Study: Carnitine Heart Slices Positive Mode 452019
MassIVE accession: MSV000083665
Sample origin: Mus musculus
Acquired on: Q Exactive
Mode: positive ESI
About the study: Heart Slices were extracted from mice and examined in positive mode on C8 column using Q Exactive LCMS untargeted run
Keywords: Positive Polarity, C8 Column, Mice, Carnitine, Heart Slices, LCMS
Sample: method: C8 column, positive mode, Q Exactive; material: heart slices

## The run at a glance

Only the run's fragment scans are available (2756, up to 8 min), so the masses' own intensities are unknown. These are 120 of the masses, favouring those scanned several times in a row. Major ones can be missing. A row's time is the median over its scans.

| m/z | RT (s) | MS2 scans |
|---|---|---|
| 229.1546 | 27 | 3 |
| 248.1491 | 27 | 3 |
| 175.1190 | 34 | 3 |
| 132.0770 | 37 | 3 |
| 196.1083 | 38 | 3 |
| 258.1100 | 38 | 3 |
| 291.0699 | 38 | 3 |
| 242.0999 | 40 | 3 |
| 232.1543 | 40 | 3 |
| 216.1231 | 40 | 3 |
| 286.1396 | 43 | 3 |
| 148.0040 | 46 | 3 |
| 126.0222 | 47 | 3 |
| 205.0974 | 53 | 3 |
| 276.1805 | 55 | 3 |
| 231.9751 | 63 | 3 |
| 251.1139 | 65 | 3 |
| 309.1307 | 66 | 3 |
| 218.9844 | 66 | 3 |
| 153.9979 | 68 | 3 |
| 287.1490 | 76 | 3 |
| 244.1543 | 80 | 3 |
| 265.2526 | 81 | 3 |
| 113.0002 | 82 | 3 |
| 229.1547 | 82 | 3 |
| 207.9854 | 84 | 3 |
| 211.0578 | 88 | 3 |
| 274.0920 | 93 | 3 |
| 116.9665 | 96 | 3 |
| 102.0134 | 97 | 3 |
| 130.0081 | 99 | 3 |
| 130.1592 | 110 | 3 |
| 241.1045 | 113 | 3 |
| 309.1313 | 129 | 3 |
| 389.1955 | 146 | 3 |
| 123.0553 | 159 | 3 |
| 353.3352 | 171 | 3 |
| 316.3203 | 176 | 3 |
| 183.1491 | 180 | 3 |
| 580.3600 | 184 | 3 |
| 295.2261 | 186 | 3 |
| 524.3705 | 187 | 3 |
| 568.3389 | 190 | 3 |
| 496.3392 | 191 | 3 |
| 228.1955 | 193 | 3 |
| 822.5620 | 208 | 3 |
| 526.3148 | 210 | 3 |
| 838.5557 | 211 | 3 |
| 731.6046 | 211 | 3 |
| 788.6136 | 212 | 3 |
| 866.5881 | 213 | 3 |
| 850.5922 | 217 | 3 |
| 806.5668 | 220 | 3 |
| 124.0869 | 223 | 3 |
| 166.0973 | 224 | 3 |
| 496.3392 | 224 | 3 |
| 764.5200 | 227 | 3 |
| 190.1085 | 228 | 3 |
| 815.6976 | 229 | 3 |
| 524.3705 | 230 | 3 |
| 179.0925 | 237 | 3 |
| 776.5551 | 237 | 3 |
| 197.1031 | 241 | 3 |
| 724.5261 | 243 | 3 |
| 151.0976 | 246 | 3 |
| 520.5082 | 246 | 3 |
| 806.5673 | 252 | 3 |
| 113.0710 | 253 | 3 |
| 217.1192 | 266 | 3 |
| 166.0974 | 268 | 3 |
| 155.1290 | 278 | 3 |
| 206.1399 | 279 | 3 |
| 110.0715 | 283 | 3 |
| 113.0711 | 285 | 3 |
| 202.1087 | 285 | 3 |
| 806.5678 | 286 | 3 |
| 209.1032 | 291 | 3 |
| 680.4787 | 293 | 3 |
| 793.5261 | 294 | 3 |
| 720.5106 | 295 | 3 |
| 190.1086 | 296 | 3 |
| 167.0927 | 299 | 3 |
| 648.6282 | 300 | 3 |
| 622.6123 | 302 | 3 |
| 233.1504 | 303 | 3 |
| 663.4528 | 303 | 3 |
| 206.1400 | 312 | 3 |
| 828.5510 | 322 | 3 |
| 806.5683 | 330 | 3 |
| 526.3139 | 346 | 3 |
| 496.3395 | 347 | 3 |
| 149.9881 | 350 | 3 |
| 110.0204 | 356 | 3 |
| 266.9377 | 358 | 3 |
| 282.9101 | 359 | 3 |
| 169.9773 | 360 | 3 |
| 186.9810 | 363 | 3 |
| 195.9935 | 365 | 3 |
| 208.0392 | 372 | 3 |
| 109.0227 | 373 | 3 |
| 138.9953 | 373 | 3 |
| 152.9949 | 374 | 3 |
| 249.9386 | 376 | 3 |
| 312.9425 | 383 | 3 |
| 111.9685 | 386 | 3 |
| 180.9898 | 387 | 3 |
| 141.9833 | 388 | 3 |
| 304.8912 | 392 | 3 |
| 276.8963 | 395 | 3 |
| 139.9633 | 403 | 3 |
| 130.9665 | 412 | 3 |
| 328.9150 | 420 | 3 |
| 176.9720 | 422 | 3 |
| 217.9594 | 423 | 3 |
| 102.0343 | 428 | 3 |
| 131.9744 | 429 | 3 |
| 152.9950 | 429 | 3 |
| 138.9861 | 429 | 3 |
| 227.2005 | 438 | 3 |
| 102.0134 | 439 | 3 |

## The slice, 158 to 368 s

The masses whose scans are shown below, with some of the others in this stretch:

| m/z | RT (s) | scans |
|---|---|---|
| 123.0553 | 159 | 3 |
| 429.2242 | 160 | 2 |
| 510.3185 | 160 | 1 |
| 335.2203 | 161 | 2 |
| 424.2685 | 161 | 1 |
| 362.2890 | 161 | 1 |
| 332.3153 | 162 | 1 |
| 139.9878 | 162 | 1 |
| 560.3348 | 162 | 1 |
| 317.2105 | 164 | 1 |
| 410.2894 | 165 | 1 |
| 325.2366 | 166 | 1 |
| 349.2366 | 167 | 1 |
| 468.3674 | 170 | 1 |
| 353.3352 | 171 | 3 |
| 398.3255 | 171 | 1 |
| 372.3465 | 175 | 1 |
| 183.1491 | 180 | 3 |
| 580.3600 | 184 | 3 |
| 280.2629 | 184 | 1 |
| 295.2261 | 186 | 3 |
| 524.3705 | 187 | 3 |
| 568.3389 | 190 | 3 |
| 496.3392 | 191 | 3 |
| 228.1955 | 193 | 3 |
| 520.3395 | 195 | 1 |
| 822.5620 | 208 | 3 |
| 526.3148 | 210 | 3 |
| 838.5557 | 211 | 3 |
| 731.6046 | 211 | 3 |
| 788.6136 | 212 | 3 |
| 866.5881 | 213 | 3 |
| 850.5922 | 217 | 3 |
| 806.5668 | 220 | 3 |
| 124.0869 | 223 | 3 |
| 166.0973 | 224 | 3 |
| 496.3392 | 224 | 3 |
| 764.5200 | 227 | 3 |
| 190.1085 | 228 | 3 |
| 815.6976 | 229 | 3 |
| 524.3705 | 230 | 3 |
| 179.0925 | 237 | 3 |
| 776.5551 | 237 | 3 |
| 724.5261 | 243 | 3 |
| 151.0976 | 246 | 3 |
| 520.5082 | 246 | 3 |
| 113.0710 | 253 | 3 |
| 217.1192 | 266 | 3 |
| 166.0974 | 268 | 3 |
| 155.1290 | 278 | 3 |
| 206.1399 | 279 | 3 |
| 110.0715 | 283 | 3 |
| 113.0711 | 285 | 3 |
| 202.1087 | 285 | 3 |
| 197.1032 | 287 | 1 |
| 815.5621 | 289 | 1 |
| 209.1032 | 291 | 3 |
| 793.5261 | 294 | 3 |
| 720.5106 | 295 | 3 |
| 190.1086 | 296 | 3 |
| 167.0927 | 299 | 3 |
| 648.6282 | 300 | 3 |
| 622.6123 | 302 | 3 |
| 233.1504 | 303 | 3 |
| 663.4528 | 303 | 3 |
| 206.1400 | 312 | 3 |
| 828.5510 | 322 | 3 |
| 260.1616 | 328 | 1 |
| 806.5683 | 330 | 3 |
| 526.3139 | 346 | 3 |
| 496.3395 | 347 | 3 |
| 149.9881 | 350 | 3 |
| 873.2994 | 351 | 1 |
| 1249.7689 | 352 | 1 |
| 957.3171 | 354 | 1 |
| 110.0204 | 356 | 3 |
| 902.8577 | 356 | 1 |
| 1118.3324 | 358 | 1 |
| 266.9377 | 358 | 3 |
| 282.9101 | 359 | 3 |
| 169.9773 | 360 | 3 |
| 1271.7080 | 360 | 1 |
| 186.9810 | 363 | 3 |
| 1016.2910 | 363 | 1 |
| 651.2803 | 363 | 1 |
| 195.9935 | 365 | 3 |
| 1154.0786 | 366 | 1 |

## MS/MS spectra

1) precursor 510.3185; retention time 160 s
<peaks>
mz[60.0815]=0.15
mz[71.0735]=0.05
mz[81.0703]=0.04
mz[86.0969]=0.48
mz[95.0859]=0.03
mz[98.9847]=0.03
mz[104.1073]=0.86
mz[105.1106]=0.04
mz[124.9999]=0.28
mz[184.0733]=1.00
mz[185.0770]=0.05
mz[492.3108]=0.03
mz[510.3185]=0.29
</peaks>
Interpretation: Tentatively the lipid LPC 16:1;O (C24H48NO8P, [M+H]+). Estimated probability 0.96.
Peak assignments:
- 60.0815: C3H10N+
- 86.0969: C5H12N+
- 104.1073: C5H14NO+
- 124.9999: C2H6O4P+
- 184.0733: C5H15NO4P+
- 510.3185: precursor

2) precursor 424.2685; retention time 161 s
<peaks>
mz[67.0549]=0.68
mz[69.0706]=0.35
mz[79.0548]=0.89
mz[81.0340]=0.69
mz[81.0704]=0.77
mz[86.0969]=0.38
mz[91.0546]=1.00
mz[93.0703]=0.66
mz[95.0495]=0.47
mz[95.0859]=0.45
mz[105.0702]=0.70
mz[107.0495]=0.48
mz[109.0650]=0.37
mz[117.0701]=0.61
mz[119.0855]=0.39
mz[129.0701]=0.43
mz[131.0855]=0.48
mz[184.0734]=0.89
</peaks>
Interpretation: Candidate ion formulas, none certain: C23H38NO6+, score 0.86. Under C23H38NO6+: fragment formulas: 131.0855 C10H11+, 129.0701 C10H9+, 119.0855 C9H11+, 117.0701 C9H9+, 109.0650 C7H9O+, 107.0495 C7H7O+, 105.0702 C8H9+, 95.0859 C7H11+, 95.0495 C6H7O+, 93.0703 C7H9+, 91.0546 C7H7+, 81.0704 C6H9+, 81.0340 C5H5O+, 79.0548 C6H7+, 69.0706 C5H9+, 67.0549 C5H7+.

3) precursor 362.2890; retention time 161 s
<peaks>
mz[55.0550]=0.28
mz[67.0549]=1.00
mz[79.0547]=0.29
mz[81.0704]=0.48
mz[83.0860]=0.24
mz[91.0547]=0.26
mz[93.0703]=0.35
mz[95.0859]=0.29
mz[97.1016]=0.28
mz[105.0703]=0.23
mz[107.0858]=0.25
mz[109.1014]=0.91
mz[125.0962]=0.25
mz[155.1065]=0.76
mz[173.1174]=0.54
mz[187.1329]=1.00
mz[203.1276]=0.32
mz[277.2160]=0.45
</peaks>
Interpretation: Likely formula C19H36O5 ([M+NH4]+, ion C19H40NO5+). Estimated probability 0.98. Likely class: Fatty Acyls.
Peak assignments:
- 55.0550: C4H7+
- 67.0549: C5H7+
- 79.0547: C6H7+
- 81.0704: C6H9+
- 83.0860: C6H11+
- 91.0547: C7H7+
- 93.0703: C7H9+
- 95.0859: C7H11+
- 97.1016: C7H13+
- 105.0703: C8H9+
- 107.0858: C8H11+
- 109.1014: C8H13+
- 125.0962: C8H13O+
- 155.1065: C9H15O2+
- 173.1174: C9H17O3+
- 187.1329: C10H19O3+
- 203.1276: C10H19O4+
- 277.2160: C18H29O2+

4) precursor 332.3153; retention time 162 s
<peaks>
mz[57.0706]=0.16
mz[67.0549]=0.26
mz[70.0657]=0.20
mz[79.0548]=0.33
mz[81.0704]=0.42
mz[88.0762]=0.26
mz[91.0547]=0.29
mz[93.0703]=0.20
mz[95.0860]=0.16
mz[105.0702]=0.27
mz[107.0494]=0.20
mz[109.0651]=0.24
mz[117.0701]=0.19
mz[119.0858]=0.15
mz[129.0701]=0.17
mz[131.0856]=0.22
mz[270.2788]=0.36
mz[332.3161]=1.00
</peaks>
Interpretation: Best ion formula, uncertain: C19H42NO3+. A better scan would help confirm this. Estimated probability 0.79.
Peak assignments:
- 57.0706: C4H9+
- 67.0549: C5H7+
- 70.0657: C4H8N+
- 79.0548: C6H7+
- 81.0704: C6H9+
- 88.0762: C4H10NO+
- 91.0547: C7H7+
- 93.0703: C7H9+
- 95.0860: C7H11+
- 105.0702: C8H9+
- 109.0651: C7H9O+
- 119.0858: C9H11+
- 270.2788: C17H36NO+
- 332.3161: precursor
Chance of each structure for C19H42NO3 [M]+:
- 0.10 CCCCCCCCCCCCCCC[N+](O)(CCO)CCO (in silico)
- 0.90 something else

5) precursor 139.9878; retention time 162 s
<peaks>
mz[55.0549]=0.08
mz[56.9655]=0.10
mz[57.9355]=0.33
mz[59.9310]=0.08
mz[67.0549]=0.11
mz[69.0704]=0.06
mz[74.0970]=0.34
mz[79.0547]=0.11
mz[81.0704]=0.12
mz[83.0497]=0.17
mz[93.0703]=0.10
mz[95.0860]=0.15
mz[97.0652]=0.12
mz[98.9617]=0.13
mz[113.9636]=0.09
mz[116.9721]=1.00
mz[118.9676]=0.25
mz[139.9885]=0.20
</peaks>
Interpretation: Reads as inorganic or metal-containing ion. Estimated probability 0.80.

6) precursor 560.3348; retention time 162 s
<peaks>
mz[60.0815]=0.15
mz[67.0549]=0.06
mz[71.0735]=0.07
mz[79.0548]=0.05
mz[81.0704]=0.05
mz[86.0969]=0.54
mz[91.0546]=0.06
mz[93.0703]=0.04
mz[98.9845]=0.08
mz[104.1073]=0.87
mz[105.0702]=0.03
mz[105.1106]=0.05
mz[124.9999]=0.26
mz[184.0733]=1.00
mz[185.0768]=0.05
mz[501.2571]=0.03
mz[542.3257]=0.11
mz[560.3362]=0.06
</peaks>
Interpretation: Likely formula C28H50NO8P ([M+H]+, ion C28H51NO8P+). Estimated probability 0.98. Likely class: Glycerophospholipids.
Peak assignments:
- 60.0815: C3H10N+
- 67.0549: C5H7+
- 79.0548: C6H7+
- 81.0704: C6H9+
- 86.0969: C5H12N+
- 91.0546: C7H7+
- 93.0703: C7H9+
- 98.9845: H4O4P+
- 104.1073: C5H14NO+
- 124.9999: C2H6O4P+
- 184.0733: C5H15NO4P+
- 542.3257: C28H49NO7P+
- 560.3362: precursor

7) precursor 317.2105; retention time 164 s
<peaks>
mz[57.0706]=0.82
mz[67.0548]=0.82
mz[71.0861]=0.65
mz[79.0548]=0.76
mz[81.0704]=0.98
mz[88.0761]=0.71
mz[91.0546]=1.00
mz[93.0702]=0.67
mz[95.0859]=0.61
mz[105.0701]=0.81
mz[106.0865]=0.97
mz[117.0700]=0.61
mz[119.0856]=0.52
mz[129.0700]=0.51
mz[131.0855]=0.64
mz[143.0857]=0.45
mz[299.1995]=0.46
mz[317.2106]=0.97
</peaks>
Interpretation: Low-mass fragments fit 143.0857 C11H11+, 131.0855 C10H11+, 129.0700 C10H9+, 119.0856 C9H11+, 117.0700 C9H9+, 106.0865 C4H12NO2+, 105.0701 C8H9+, 95.0859 C7H11+, 93.0702 C7H9+, 91.0546 C7H7+, 88.0761 C4H10NO+, 81.0704 C6H9+, 79.0548 C6H7+, 71.0861 C5H11+, 67.0548 C5H7+, 57.0706 C4H9+.

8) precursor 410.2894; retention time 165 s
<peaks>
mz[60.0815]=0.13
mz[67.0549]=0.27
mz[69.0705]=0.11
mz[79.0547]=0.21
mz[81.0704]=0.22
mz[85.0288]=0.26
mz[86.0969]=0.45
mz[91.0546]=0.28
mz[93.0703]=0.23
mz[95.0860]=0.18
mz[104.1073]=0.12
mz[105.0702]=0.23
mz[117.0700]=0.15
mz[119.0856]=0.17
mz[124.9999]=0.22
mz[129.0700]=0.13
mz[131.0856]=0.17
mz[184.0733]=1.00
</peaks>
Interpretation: Low-mass fragments fit 131.0856 C10H11+, 129.0700 C10H9+, 119.0856 C9H11+, 117.0700 C9H9+, 105.0702 C8H9+, 104.1073 C5H14NO+, 95.0860 C7H11+, 93.0703 C7H9+, 91.0546 C7H7+, 86.0969 C5H12N+, 85.0288 C4H5O2+, 81.0704 C6H9+, 79.0547 C6H7+, 69.0705 C5H9+, 67.0549 C5H7+, 60.0815 C3H10N+.

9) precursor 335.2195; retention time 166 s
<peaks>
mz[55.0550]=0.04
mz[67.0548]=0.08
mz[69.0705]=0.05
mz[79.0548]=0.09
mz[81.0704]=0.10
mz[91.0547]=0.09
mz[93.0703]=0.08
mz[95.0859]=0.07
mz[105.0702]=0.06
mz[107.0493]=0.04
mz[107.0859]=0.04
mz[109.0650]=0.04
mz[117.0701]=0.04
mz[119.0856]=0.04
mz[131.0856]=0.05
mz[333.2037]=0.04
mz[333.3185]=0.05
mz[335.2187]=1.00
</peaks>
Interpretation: C20H30O4, [M+H]+: 14-deoxyandrographolide or an isomer (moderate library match). C=C1CCC2C(C)(CO)C(O)CCC2(C)C1CCC1=CCOC1=O The isomer 7-hydroxy-1,4a-dimethyl-9-oxo-7-propan-2-yl-2,3,4,4b,5,6,10,10a-octahydrophenanthrene-1-carboxylic acid (CC(C)C1(O)C=C2C(=O)CC3C(C)(C(=O)O)CCCC3(C)C2CC1) fits about as well. Class: Prenol lipids.
Peak assignments:
- 55.0550: C4H7+
- 67.0548: C5H7+
- 69.0705: C5H9+
- 79.0548: C6H7+
- 81.0704: C6H9+
- 91.0547: C7H7+
- 93.0703: C7H9+
- 95.0859: C7H11+
- 105.0702: C8H9+
- 107.0493: C7H7O+
- 107.0859: C8H11+
- 109.0650: C7H9O+
- 117.0701: C9H9+
- 119.0856: C9H11+
- 131.0856: C10H11+
- 335.2187: precursor

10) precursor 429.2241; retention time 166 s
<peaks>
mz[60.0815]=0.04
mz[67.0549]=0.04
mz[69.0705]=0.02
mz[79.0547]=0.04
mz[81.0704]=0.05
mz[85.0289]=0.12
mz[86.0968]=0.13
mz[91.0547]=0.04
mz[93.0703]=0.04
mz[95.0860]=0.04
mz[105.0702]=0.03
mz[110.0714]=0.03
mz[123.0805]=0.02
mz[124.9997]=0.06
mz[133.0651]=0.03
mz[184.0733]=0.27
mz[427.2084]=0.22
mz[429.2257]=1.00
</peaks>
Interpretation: Candidate ion formulas, none certain: C21H29N6O4+, score 0.40; C20H33N2O8+, score 0.11. Low-mass fragments fit 110.0714 C5H8N3+, 105.0702 C8H9+, 95.0860 C7H11+, 93.0703 C7H9+, 91.0547 C7H7+, 86.0968 C5H12N+, 85.0289 C4H5O2+, 81.0704 C6H9+, 79.0547 C6H7+, 69.0705 C5H9+, 67.0549 C5H7+, 60.0815 C3H10N+.

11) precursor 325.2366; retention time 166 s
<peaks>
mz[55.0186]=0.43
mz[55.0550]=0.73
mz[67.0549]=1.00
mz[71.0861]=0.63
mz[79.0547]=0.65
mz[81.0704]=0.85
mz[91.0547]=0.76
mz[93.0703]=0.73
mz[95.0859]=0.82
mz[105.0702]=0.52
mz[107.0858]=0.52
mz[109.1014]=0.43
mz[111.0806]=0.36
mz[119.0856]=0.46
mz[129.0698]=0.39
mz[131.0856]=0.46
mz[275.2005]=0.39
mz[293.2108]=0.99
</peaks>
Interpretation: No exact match. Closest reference: Oxandrolone, CC12COC(=O)CC1CCC1C2CCC2(C)C1CCC2(C)O ([M+H]+ 307.2268), shifted by +18.0106 (+H2O). That gives C19H33O4+. The link is tentative.
Peak assignments:
- 55.0186: C3H3O+
- 55.0550: C4H7+
- 67.0549: C5H7+
- 79.0547: C6H7+
- 81.0704: C6H9+
- 91.0547: C7H7+
- 93.0703: C7H9+
- 95.0859: C7H11+
- 105.0702: C8H9+
- 107.0858: C8H11+
- 109.1014: C8H13+
- 111.0806: C7H11O+
- 119.0856: C9H11+
- 129.0698: C10H9+
- 131.0856: C10H11+

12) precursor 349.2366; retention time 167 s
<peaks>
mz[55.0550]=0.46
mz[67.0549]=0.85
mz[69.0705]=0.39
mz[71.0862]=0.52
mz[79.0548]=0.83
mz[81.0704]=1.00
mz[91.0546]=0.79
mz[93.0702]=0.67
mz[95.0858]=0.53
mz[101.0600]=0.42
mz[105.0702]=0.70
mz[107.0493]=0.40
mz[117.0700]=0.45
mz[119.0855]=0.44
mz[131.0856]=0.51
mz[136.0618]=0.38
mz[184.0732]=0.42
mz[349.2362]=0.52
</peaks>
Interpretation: Low-mass fragments fit 131.0856 C10H11+, 119.0855 C9H11+, 117.0700 C9H9+, 105.0702 C8H9+, 101.0600 C5H9O2+, 95.0858 C7H11+, 93.0702 C7H9+, 91.0546 C7H7+, 81.0704 C6H9+, 79.0548 C6H7+, 71.0862 C5H11+, 69.0705 C5H9+, 67.0549 C5H7+, 55.0550 C4H7+.

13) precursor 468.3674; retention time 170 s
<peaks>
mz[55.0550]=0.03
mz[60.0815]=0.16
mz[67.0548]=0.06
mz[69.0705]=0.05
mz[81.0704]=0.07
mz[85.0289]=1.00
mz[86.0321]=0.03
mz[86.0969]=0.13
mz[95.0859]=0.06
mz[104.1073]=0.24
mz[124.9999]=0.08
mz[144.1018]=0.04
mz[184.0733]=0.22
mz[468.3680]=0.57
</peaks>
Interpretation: [M+H]+ of CAR 20:2;O, C27H49NO5 (rule-based lipid annotation).
Peak assignments:
- 60.0815: C3H10N+
- 67.0548: C5H7+
- 69.0705: C5H9+
- 81.0704: C6H9+
- 85.0289: C4H5O2+
- 86.0969: C5H12N+
- 95.0859: C7H11+
- 104.1073: C5H14NO+
- 468.3680: precursor

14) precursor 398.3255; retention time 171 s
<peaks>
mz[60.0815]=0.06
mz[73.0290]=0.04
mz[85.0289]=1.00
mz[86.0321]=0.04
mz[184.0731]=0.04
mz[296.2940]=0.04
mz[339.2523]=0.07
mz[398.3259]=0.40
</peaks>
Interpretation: CAR 16:1, C23H43NO4, [M+H]+; acylcarnitine by its class-specific fragments.
Peak assignments:
- 60.0815: C3H10N+
- 85.0289: C4H5O2+
- 339.2523: C20H35O4+
- 398.3259: precursor

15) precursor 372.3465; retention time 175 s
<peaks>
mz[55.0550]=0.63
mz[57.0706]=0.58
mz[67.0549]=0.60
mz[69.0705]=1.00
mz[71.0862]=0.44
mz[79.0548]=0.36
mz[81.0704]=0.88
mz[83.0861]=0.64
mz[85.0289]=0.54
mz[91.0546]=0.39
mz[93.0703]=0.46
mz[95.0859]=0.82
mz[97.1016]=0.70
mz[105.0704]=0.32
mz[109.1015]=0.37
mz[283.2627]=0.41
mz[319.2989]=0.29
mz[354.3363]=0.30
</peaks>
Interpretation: Composition C22H46NO3+; not identified further. Estimated probability 0.99.
Peak assignments:
- 55.0550: C4H7+
- 57.0706: C4H9+
- 67.0549: C5H7+
- 69.0705: C5H9+
- 71.0862: C5H11+
- 79.0548: C6H7+
- 81.0704: C6H9+
- 83.0861: C6H11+
- 85.0289: C4H5O2+
- 91.0546: C7H7+
- 93.0703: C7H9+
- 95.0859: C7H11+
- 97.1016: C7H13+
- 105.0704: C8H9+
- 109.1015: C8H13+
- 283.2627: C18H35O2+
- 319.2989: C22H39O+
- 354.3363: C22H44NO2+

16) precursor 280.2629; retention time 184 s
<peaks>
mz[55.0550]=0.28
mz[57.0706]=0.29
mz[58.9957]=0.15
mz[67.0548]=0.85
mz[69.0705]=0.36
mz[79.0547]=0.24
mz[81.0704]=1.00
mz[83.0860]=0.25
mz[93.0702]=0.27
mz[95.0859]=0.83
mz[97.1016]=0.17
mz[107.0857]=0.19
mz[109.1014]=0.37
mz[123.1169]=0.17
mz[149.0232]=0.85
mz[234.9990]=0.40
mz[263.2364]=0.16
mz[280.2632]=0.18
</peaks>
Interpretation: Composition C18H34NO+; not identified further. Estimated probability 0.96.
Peak assignments:
- 55.0550: C4H7+
- 57.0706: C4H9+
- 67.0548: C5H7+
- 69.0705: C5H9+
- 79.0547: C6H7+
- 81.0704: C6H9+
- 83.0860: C6H11+
- 93.0702: C7H9+
- 95.0859: C7H11+
- 97.1016: C7H13+
- 107.0857: C8H11+
- 109.1014: C8H13+
- 123.1169: C9H15+
- 263.2364: C18H31O+
- 280.2632: precursor

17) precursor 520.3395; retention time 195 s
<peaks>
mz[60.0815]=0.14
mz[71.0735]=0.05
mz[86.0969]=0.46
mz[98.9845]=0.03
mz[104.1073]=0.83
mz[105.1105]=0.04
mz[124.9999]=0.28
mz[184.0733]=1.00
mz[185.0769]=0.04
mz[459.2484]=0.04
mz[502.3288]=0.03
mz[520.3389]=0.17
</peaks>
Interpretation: Likely formula C26H50NO7P ([M+H]+, ion C26H51NO7P+). Estimated probability 0.97.
Peak assignments:
- 60.0815: C3H10N+
- 86.0969: C5H12N+
- 104.1073: C5H14NO+
- 124.9999: C2H6O4P+
- 184.0733: C5H15NO4P+
- 520.3389: precursor

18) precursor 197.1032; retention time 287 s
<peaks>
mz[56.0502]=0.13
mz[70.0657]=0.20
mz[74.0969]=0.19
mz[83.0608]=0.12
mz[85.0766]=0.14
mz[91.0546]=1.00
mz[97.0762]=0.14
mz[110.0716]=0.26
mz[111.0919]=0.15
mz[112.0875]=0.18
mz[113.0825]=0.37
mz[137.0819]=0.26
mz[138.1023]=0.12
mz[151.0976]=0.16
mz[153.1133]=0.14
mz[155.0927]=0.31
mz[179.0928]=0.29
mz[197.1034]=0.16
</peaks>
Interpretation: Likely formula C8H12N4O2 ([M+H]+, ion C8H13N4O2+). Estimated probability 0.85.
Peak assignments:
- 56.0502: C3H6N+
- 70.0657: C4H8N+
- 83.0608: C4H7N2+
- 85.0766: C4H9N2+
- 97.0762: C5H9N2+
- 110.0716: C5H8N3+
- 111.0919: C6H11N2+
- 112.0875: C5H10N3+
- 113.0825: C4H9N4+
- 137.0819: C6H9N4+
- 138.1023: C7H12N3+
- 151.0976: C7H11N4+
- 153.1133: C7H13N4+
- 155.0927: C6H11N4O+
- 179.0928: C8H11N4O+
- 197.1034: precursor

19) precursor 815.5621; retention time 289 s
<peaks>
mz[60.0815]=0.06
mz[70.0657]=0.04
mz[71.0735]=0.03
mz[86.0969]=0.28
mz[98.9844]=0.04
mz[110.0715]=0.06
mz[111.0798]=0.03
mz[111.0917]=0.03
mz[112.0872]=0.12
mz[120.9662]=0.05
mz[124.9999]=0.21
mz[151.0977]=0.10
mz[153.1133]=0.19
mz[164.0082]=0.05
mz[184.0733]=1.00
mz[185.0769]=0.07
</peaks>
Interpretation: Low-mass fragments fit 153.1133 C7H13N4+, 112.0872 C5H10N3+, 110.0715 C5H8N3+, 86.0969 C5H12N+, 60.0815 C3H10N+.

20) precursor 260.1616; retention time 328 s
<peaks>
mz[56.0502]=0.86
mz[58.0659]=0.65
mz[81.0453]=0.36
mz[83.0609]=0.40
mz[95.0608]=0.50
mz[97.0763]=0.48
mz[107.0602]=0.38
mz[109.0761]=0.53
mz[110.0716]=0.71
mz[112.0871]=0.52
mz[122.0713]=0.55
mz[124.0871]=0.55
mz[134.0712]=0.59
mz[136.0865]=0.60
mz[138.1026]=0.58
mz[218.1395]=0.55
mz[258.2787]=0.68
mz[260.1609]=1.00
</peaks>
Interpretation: Composition C12H18N7+; not identified further. Another ion of the same compound would help confirm this. Estimated probability 0.91.
Peak assignments:
- 56.0502: C3H6N+
- 58.0659: C3H8N+
- 81.0453: C4H5N2+
- 83.0609: C4H7N2+
- 95.0608: C5H7N2+
- 97.0763: C5H9N2+
- 107.0602: C6H7N2+
- 109.0761: C6H9N2+
- 110.0716: C5H8N3+
- 112.0871: C5H10N3+
- 122.0713: C6H8N3+
- 124.0871: C6H10N3+
- 134.0712: C7H8N3+
- 136.0865: C7H10N3+
- 138.1026: C7H12N3+
- 218.1395: C11H16N5+
- 260.1609: precursor

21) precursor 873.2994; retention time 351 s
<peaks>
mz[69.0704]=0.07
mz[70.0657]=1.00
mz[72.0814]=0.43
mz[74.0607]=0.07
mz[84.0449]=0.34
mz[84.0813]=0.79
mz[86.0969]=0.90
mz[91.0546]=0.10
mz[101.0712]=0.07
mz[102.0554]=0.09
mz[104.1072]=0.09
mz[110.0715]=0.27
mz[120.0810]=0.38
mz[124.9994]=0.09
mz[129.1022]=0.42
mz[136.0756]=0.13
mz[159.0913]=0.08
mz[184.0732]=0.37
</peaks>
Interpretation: Low-mass fragments fit 159.0913 C10H11N2+, 120.0810 C8H10N+, 110.0715 C5H8N3+, 104.1072 C5H14NO+, 102.0554 C4H8NO2+, 101.0712 C4H9N2O+, 91.0546 C7H7+, 86.0969 C5H12N+, 84.0813 C5H10N+, 84.0449 C4H6NO+, 74.0607 C3H8NO+, 72.0814 C4H10N+, 70.0657 C4H8N+, 69.0704 C5H9+.

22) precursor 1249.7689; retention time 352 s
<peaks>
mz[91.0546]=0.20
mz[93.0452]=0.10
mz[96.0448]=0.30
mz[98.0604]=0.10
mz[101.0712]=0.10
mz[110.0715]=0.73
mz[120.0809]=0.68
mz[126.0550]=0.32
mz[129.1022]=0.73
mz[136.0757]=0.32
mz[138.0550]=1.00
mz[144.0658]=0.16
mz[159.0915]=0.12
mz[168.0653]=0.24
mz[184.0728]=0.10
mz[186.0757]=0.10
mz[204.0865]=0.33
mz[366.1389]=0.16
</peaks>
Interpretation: Low-mass fragments fit 159.0915 C10H11N2+, 144.0658 C6H10NO3+, 120.0809 C8H10N+, 110.0715 C5H8N3+, 101.0712 C4H9N2O+, 98.0604 C5H8NO+, 96.0448 C5H6NO+, 93.0452 C5H5N2+, 91.0546 C7H7+.

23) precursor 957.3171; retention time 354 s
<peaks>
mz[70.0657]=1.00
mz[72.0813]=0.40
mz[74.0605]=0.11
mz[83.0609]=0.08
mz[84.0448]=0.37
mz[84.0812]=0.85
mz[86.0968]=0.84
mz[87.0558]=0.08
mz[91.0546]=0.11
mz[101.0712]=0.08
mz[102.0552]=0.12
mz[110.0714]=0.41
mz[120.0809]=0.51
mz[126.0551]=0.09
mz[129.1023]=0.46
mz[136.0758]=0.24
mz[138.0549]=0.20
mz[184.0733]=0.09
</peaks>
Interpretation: Low-mass fragments fit 120.0809 C8H10N+, 110.0714 C5H8N3+, 102.0552 C4H8NO2+, 101.0712 C4H9N2O+, 91.0546 C7H7+, 87.0558 C3H7N2O+, 86.0968 C5H12N+, 84.0812 C5H10N+, 84.0448 C4H6NO+, 83.0609 C4H7N2+, 74.0605 C3H8NO+, 72.0813 C4H10N+, 70.0657 C4H8N+.

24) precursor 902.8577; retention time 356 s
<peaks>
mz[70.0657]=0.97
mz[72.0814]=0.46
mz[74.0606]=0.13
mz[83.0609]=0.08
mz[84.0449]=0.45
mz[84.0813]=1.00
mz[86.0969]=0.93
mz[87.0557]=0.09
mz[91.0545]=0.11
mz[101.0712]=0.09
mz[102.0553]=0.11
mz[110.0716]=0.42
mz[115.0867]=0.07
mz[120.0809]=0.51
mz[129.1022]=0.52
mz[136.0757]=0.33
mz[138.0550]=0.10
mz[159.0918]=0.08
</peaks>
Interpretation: Low-mass fragments fit 159.0918 C10H11N2+, 120.0809 C8H10N+, 115.0867 C5H11N2O+, 110.0716 C5H8N3+, 102.0553 C4H8NO2+, 101.0712 C4H9N2O+, 91.0545 C7H7+, 87.0557 C3H7N2O+, 86.0969 C5H12N+, 84.0813 C5H10N+, 84.0449 C4H6NO+, 83.0609 C4H7N2+, 74.0606 C3H8NO+, 72.0814 C4H10N+, 70.0657 C4H8N+.

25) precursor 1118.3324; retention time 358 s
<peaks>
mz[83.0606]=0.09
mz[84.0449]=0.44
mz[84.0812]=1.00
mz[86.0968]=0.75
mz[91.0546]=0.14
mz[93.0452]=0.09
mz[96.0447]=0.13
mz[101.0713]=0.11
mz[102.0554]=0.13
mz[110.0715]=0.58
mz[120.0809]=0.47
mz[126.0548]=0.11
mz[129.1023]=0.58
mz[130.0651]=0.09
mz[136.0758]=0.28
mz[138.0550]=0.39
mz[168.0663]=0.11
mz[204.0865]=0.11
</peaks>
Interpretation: Low-mass fragments fit 168.0663 C8H10NO3+, 130.0651 C9H8N+, 120.0809 C8H10N+, 110.0715 C5H8N3+, 102.0554 C4H8NO2+, 101.0713 C4H9N2O+, 96.0447 C5H6NO+, 93.0452 C5H5N2+, 91.0546 C7H7+, 86.0968 C5H12N+, 84.0812 C5H10N+, 84.0449 C4H6NO+, 83.0606 C4H7N2+.

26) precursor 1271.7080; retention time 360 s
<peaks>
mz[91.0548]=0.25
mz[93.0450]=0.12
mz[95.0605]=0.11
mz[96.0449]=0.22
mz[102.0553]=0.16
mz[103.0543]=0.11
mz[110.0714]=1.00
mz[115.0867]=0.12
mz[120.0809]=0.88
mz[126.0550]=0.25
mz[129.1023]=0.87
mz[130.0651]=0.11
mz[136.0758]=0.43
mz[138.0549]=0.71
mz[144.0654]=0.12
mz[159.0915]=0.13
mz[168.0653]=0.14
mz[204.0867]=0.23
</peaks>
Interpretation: Low-mass fragments fit 159.0915 C10H11N2+, 144.0654 C6H10NO3+, 130.0651 C9H8N+, 120.0809 C8H10N+, 115.0867 C5H11N2O+, 110.0714 C5H8N3+, 103.0543 C8H7+, 102.0553 C4H8NO2+, 96.0449 C5H6NO+, 95.0605 C5H7N2+, 93.0450 C5H5N2+, 91.0548 C7H7+.

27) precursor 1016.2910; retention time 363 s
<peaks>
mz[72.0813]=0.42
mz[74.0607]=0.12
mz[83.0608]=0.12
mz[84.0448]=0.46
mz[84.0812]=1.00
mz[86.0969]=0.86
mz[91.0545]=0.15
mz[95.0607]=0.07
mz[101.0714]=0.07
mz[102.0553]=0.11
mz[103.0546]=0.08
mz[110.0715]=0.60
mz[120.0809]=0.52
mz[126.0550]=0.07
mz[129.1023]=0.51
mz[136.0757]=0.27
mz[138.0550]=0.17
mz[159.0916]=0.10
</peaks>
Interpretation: Low-mass fragments fit 159.0916 C10H11N2+, 120.0809 C8H10N+, 110.0715 C5H8N3+, 103.0546 C8H7+, 102.0553 C4H8NO2+, 101.0714 C4H9N2O+, 95.0607 C5H7N2+, 91.0545 C7H7+, 86.0969 C5H12N+, 84.0812 C5H10N+, 84.0448 C4H6NO+, 83.0608 C4H7N2+, 74.0607 C3H8NO+, 72.0813 C4H10N+.

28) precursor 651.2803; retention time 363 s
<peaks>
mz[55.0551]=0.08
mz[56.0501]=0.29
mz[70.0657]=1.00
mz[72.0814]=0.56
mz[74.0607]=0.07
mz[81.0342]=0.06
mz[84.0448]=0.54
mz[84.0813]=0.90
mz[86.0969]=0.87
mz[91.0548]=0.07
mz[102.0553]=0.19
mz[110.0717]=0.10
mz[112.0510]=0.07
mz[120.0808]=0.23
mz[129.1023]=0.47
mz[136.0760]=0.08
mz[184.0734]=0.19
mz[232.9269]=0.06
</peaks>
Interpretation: Low-mass fragments fit 120.0808 C8H10N+, 102.0553 C4H8NO2+, 91.0548 C7H7+, 86.0969 C5H12N+, 84.0813 C5H10N+, 84.0448 C4H6NO+, 81.0342 C5H5O+, 74.0607 C3H8NO+, 72.0814 C4H10N+, 70.0657 C4H8N+, 56.0501 C3H6N+, 55.0551 C4H7+.

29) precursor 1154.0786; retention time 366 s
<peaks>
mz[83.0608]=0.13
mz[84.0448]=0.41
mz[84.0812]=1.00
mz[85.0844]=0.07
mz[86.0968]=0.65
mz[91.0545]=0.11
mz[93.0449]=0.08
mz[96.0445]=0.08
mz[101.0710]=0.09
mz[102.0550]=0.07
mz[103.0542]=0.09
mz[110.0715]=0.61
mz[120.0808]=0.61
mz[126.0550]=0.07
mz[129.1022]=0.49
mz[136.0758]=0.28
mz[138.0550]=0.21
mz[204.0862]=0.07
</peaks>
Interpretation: Low-mass fragments fit 120.0808 C8H10N+, 110.0715 C5H8N3+, 103.0542 C8H7+, 102.0550 C4H8NO2+, 101.0710 C4H9N2O+, 93.0449 C5H5N2+, 91.0545 C7H7+, 86.0968 C5H12N+, 84.0812 C5H10N+, 84.0448 C4H6NO+, 83.0608 C4H7N2+.

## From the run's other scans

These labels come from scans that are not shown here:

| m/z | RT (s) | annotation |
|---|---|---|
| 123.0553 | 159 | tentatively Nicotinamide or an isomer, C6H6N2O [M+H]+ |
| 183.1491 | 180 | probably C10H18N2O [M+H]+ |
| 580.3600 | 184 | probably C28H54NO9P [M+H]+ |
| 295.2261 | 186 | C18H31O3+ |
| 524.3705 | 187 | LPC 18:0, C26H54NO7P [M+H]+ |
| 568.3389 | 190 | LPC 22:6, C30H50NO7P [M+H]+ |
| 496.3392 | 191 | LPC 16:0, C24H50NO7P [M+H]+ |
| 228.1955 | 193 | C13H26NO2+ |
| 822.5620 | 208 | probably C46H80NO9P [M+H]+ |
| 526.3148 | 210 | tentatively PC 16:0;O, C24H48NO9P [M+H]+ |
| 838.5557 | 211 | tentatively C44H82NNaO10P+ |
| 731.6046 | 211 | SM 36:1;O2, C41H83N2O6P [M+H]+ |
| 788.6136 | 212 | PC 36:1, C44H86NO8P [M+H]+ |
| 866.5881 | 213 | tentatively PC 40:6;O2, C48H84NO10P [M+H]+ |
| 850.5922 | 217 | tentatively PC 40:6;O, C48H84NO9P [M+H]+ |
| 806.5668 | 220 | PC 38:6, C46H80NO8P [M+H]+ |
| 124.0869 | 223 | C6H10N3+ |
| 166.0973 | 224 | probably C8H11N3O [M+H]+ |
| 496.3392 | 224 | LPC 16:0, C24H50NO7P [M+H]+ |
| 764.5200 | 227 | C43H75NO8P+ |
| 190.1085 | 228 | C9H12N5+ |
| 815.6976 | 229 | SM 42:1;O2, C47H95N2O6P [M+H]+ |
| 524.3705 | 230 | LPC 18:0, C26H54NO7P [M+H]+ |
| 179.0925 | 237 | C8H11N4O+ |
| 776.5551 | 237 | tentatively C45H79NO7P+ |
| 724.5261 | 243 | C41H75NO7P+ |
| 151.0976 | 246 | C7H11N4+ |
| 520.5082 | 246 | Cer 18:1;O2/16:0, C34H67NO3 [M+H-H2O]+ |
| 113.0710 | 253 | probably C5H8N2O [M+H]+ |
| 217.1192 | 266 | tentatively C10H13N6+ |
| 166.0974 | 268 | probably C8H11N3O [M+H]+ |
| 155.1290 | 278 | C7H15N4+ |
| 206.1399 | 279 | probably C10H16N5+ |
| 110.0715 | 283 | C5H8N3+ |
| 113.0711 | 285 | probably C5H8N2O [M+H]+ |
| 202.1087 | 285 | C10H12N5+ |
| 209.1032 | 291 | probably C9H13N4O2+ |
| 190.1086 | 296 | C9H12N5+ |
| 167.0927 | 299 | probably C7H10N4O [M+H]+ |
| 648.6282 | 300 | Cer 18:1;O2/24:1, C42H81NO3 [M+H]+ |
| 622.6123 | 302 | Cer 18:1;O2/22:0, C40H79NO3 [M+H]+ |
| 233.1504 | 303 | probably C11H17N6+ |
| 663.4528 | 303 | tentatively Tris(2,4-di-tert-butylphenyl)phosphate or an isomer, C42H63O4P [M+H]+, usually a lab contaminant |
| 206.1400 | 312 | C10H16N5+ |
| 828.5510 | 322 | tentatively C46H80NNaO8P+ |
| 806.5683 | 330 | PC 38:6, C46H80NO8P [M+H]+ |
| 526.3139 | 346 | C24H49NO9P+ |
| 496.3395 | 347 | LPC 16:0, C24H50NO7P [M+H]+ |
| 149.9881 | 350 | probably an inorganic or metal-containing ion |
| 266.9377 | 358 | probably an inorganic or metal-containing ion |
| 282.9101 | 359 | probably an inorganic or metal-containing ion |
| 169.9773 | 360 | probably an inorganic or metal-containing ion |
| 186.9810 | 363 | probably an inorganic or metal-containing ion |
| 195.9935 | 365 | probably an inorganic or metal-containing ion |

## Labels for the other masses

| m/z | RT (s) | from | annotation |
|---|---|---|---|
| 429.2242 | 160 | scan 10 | unlabelled |
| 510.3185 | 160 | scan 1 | tentatively LPC 16:1;O, C24H48NO8P [M+H]+ |
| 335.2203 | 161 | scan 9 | tentatively 14-deoxyandrographolide or an isomer, C20H30O4 [M+H]+ |
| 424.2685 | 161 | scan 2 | unlabelled |
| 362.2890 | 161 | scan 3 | probably C19H36O5 [M+NH4]+ |
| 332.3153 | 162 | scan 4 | tentatively C19H42NO3+ |
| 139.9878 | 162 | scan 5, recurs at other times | probably an inorganic or metal-containing ion (perhaps background, or a peak's tail) |
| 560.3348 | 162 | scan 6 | probably C28H50NO8P [M+H]+ |
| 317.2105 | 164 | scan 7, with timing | probably [M+H-H2O]+ of the molecule that gives 335.2203 (tentatively 14-deoxyandrographolide or an isomer) |
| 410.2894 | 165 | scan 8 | unlabelled |
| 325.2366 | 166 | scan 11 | C19H33O4+ |
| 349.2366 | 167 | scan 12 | unlabelled |
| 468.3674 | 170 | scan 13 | CAR 20:2;O, C27H49NO5 [M+H]+ |
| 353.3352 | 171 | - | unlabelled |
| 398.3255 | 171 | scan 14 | CAR 16:1, C23H43NO4 [M+H]+ |
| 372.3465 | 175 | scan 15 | C22H46NO3+ |
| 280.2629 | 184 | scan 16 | C18H34NO+ |
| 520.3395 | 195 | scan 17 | probably C26H50NO7P [M+H]+ |
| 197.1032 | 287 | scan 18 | probably C8H12N4O2 [M+H]+ |
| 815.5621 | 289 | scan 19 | unlabelled |
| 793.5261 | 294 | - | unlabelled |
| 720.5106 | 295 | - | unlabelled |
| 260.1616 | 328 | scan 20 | probably C12H18N7+ |
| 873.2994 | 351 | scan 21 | unlabelled |
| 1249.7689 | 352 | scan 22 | unlabelled |
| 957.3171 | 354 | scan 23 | unlabelled |
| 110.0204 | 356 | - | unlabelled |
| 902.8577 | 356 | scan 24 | unlabelled |
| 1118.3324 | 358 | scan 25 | unlabelled |
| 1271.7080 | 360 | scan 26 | unlabelled |
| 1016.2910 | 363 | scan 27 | unlabelled |
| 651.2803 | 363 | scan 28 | unlabelled |
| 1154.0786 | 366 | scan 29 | unlabelled |

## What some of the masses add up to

- At 161 s, 2 masses probably come from one molecule, tentatively 14-deoxyandrographolide or an isomer (C20H30O4): 335.2203 [M+H]+ and 317.2105 [M+H-H2O]+.